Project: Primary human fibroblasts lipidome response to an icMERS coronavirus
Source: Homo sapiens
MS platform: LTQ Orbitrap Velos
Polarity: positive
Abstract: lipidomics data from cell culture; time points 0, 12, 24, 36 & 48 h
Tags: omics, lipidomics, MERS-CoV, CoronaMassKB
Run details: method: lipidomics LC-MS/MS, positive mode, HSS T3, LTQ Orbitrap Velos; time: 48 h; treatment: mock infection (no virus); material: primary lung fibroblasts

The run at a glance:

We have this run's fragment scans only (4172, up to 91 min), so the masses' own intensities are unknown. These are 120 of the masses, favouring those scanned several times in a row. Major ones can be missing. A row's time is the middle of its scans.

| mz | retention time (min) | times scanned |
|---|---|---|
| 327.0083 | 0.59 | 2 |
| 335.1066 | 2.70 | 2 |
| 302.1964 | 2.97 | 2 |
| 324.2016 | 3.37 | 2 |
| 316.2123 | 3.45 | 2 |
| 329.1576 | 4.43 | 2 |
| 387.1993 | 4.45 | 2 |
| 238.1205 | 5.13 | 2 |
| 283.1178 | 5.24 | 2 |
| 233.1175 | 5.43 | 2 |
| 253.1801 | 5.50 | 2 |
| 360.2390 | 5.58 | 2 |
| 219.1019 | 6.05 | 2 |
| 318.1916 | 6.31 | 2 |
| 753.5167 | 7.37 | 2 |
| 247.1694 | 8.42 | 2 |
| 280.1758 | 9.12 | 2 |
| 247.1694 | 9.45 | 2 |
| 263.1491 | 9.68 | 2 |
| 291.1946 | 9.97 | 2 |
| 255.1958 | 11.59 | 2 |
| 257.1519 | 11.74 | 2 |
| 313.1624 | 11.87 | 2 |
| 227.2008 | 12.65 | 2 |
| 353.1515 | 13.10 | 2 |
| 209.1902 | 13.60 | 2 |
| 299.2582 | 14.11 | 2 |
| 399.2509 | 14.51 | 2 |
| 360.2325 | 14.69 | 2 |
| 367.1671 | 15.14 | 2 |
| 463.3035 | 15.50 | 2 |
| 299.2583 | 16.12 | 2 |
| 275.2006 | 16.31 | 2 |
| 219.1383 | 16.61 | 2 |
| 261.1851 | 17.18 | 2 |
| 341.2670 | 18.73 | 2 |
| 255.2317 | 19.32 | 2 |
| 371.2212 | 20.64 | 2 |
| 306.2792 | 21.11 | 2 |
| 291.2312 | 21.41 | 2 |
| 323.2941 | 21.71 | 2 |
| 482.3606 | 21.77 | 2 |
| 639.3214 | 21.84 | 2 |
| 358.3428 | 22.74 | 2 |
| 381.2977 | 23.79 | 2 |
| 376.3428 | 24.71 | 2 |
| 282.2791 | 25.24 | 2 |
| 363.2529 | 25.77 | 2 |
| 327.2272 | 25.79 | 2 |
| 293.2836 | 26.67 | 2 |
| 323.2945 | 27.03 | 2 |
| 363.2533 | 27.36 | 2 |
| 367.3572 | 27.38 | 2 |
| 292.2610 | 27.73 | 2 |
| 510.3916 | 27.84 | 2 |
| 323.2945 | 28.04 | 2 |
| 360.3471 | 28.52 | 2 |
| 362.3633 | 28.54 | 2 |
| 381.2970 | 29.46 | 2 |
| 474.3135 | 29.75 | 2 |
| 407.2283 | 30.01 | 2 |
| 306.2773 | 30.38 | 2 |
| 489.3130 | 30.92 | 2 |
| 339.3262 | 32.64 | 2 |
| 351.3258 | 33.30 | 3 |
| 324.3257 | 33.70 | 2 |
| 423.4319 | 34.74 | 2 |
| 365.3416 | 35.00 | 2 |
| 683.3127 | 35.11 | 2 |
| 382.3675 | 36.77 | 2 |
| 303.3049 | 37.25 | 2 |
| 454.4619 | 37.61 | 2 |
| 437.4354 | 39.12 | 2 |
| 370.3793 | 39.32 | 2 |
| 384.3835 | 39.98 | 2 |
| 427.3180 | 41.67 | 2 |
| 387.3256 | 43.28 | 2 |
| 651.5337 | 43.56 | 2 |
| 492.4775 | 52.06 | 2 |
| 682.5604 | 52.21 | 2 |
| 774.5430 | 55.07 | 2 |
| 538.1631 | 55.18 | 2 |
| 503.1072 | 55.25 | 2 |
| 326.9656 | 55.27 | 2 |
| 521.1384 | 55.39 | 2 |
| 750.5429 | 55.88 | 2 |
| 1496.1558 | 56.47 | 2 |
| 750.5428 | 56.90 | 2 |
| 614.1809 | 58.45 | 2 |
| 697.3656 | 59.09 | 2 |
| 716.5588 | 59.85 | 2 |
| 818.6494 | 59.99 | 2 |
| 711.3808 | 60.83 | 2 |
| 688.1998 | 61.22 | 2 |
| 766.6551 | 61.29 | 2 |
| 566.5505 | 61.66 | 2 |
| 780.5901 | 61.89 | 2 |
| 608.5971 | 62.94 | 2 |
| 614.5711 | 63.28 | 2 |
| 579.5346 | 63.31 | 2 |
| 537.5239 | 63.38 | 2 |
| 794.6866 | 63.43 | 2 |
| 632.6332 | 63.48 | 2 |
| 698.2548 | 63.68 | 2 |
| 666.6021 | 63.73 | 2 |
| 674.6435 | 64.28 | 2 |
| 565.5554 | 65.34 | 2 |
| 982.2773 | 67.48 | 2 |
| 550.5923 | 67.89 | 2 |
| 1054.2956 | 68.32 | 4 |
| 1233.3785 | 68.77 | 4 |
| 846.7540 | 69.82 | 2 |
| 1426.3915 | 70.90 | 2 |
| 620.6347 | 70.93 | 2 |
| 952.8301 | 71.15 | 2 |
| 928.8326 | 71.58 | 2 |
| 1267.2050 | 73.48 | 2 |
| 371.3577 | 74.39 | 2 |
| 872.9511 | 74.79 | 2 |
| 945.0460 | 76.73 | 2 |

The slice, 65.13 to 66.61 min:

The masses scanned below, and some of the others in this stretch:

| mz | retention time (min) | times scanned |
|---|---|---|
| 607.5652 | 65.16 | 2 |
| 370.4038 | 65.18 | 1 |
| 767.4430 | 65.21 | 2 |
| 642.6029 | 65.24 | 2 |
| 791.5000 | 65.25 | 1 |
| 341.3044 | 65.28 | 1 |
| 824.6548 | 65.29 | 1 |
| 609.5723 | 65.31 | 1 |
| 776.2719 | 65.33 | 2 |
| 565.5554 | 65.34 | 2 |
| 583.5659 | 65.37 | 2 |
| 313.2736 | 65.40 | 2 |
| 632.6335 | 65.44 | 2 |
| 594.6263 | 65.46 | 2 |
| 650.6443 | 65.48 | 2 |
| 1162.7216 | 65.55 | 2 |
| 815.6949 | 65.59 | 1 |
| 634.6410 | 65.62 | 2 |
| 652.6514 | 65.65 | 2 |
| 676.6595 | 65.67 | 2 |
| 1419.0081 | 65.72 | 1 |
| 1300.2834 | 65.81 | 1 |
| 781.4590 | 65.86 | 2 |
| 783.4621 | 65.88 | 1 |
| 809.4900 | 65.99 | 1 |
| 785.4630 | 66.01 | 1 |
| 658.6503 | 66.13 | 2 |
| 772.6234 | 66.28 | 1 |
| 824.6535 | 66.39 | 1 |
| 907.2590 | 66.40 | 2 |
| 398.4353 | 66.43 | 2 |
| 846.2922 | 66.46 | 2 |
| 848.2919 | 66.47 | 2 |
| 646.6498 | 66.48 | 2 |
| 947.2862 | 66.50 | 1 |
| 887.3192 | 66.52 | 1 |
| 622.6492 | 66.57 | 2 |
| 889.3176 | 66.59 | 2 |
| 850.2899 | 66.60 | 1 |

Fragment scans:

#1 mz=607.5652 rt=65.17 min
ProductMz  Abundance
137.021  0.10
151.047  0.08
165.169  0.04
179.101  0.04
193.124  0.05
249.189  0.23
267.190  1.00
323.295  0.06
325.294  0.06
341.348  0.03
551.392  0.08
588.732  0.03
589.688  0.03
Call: The ion is C39H75O4+. This scan alone may not settle the call. Much of the strong signal is not assigned to this ion.

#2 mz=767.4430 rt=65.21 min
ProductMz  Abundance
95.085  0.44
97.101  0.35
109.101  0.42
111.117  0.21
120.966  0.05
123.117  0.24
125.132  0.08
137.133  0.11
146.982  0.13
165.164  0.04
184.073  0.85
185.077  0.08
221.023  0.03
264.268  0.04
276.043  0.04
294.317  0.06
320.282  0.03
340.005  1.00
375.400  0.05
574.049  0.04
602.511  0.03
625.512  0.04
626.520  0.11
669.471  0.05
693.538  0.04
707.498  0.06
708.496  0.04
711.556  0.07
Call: Fragments with one fitting formula: 137.133 C10H17+, 125.132 C9H17+, 123.117 C9H15+, 111.117 C8H15+, 109.101 C8H13+, 97.101 C7H13+, 95.085 C7H11+.

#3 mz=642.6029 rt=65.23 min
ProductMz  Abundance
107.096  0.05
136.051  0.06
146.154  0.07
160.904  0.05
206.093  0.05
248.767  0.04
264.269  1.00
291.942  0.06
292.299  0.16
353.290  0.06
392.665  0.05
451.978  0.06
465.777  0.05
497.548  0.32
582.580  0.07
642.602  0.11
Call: Tentative composition C39H80NO5+. This scan alone may not settle the call. Estimated probability 0.87.
Fragment ions:
642.602 C39H80NO5+ precursor
582.580 C37H76NO3+ (C2H4O2 lost)
292.299 C20H38N+
264.269 C18H34N+

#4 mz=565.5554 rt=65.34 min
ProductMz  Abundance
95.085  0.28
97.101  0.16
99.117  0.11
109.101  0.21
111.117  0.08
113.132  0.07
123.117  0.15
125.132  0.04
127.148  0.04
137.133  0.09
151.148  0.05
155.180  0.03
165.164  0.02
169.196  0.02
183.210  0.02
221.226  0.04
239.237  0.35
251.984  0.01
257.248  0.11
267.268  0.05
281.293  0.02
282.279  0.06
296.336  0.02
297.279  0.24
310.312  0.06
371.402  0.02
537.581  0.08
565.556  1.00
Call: Tentative composition C37H73O3+. Another ion of the same compound would help confirm this. Estimated probability 0.76.
Fragment ions:
565.556 C37H73O3+ precursor
297.279 C19H37O2+
267.268 C18H35O+
257.248 C16H33O2+
239.237 C16H31O+
221.226 C16H29+
183.210 C13H27+
169.196 C12H25+
165.164 C12H21+
155.180 C11H23+
151.148 C11H19+
137.133 C10H17+
127.148 C9H19+
125.132 C9H17+
123.117 C9H15+
113.132 C8H17+
111.117 C8H15+
109.101 C8H13+
99.117 C7H15+
97.101 C7H13+
95.085 C7H11+

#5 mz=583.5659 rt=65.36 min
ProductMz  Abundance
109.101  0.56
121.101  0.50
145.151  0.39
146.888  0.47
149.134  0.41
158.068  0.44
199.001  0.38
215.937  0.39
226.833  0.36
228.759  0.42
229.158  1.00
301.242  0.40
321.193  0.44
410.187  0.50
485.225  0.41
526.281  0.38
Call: Tentative composition C37H75O4+.

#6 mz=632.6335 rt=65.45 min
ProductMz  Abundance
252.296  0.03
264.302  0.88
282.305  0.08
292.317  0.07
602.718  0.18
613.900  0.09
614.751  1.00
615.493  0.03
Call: Tentative composition C42H82NO2+. This scan alone may not settle the call. Much of the strong signal is not assigned to this ion.

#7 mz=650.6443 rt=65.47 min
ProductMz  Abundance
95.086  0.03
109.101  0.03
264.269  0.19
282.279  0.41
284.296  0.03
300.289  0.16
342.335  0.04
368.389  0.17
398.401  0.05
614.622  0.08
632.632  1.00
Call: A weak lead: Cer 42:1;O2, C42H83NO3, [M+H]+. Estimated probability 0.57.
Fragment ions:
632.632 C42H82NO2+ (H2O lost)
614.622 C42H80NO+ (2 H2O lost)
398.401 C25H52NO2+
368.389 C24H50NO+
342.335 C21H44NO2+
300.289 C18H38NO2+
282.279 C18H36NO+
264.269 C18H34N+

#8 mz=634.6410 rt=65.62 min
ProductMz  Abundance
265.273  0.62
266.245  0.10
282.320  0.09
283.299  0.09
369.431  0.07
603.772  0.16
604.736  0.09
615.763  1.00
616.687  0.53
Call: Likely inorganic or metal-containing ion. Estimated probability 0.80.

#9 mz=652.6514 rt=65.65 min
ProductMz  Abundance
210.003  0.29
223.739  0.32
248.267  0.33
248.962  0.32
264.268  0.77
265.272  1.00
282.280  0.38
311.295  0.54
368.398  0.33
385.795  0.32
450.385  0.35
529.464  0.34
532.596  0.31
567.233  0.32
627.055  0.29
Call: Tentative composition C42H84NO3+. The selected precursor is its M+2 isotope peak.

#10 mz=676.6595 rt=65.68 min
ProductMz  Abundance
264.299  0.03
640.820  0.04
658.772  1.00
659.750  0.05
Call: Tentative composition C44H86NO3+. This scan alone may not settle the call.

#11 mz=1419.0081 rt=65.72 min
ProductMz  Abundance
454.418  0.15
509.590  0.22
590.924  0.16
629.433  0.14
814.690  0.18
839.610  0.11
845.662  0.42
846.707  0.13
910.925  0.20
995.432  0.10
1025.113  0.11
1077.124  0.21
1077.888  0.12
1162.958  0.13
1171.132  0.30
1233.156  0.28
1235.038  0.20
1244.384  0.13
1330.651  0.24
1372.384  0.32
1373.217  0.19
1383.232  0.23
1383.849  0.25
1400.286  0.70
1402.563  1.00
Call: Tentative composition C77H146NO17P2+.

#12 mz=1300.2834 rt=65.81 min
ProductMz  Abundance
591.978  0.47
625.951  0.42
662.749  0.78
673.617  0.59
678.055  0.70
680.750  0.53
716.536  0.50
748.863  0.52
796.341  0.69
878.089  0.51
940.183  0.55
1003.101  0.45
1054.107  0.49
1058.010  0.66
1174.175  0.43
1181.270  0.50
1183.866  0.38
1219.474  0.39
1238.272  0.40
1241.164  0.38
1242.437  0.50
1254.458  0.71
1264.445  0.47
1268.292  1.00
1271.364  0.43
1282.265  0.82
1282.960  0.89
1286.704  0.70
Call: Tentative composition C84H167N2O6+. Another ion of the same compound would help confirm this. Much of the strong signal is not assigned to this ion.

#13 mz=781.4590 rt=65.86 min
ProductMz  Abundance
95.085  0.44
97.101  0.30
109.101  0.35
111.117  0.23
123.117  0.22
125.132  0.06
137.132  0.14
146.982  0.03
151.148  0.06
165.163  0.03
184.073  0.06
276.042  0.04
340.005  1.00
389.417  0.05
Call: Fragments with one fitting formula: 151.148 C11H19+, 137.132 C10H17+, 125.132 C9H17+, 123.117 C9H15+, 111.117 C8H15+, 109.101 C8H13+, 97.101 C7H13+, 95.085 C7H11+.

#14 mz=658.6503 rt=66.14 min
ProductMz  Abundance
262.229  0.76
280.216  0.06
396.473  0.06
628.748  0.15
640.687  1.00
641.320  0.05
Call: The ion is C44H84NO2+. This scan alone may not settle the call. Much of the strong signal is not assigned to this ion.

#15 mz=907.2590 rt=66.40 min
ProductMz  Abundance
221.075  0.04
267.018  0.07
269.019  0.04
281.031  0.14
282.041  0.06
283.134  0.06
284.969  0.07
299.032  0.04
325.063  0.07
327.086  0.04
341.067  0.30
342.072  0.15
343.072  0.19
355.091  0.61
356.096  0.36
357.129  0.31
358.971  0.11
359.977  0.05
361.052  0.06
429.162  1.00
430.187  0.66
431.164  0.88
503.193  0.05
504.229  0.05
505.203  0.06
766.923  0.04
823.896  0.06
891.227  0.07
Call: Likely siloxane background ion. This scan alone may not settle the call. Estimated probability 0.93.

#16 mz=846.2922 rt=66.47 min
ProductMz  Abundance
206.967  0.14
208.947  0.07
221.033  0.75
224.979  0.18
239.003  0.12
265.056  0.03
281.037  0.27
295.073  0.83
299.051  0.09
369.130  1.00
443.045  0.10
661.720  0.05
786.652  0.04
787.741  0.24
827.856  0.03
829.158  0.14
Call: Likely siloxane background ion. This scan alone may not settle the call. Estimated probability 0.93.

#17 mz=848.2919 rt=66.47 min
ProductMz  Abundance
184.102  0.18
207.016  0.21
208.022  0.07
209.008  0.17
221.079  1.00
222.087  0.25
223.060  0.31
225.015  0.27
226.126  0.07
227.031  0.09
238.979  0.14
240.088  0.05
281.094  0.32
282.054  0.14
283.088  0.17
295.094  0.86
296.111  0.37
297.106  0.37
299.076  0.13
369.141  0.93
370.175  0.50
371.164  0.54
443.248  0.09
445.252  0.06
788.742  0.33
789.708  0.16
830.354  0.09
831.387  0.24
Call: Likely siloxane background ion. This scan alone may not settle the call. Estimated probability 0.93.

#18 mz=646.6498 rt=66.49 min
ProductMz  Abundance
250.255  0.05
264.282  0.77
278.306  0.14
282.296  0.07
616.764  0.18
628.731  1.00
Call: The ion is C43H84NO2+. This scan alone may not settle the call. Much of the strong signal is not assigned to this ion.

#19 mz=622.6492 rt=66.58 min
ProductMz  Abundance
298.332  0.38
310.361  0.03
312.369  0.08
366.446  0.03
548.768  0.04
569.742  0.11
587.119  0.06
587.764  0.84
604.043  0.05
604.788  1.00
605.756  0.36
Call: The ion is C41H84NO2+. This scan alone may not settle the call. Much of the strong signal is not assigned to this ion.

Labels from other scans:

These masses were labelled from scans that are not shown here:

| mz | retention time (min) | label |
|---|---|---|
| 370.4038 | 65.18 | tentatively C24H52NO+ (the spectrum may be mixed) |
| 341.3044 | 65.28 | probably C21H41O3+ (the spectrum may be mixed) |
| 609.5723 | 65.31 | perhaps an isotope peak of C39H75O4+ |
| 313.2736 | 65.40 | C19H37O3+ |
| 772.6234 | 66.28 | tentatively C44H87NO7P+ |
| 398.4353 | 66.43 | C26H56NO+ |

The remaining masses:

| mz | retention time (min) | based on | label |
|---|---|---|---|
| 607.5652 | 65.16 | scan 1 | probably C39H75O4+ (the spectrum may be mixed) |
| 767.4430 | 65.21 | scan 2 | unassigned |
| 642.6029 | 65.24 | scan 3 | tentatively C39H80NO5+ |
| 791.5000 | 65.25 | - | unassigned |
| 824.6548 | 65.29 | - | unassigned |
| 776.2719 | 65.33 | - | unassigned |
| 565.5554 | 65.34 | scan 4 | tentatively C37H73O3+ |
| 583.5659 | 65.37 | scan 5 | tentatively C37H75O4+ |
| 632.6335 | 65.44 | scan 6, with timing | probably [M+H-H2O]+ of the molecule that gives 650.6443 (tentatively Cer 42:1;O2) |
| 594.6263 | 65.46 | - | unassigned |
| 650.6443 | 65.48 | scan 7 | tentatively Cer 42:1;O2, C42H83NO3 [M+H]+ |
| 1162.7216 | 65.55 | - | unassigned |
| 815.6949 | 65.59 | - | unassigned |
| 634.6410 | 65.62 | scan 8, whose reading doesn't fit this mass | unassigned |
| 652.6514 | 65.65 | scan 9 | perhaps an isotope peak of C42H84NO3+ |
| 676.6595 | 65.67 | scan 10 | tentatively C44H86NO3+ |
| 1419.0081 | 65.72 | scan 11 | tentatively C77H146NO17P2+ |
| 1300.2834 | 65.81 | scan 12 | tentatively C84H167N2O6+ (the spectrum may be mixed) |
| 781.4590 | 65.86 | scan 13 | unassigned |
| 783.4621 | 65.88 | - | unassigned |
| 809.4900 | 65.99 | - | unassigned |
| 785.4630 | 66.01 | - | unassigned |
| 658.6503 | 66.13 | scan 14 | probably C44H84NO2+ (the spectrum may be mixed) |
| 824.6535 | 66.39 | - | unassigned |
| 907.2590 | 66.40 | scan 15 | probably a siloxane background ion |
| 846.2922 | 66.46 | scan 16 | probably a siloxane background ion |
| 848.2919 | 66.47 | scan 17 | probably a siloxane background ion |
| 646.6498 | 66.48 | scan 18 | probably C43H84NO2+ (the spectrum may be mixed) |
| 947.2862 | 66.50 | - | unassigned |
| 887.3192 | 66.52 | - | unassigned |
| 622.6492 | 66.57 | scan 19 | probably C41H84NO2+ (the spectrum may be mixed) |
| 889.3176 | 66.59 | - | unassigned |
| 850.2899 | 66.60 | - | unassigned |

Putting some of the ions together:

- At 65.48 min, 2 masses probably come from one molecule, tentatively Cer 42:1;O2 (C42H83NO3): 650.6443 [M+H]+ and 632.6335 [M+H-H2O]+.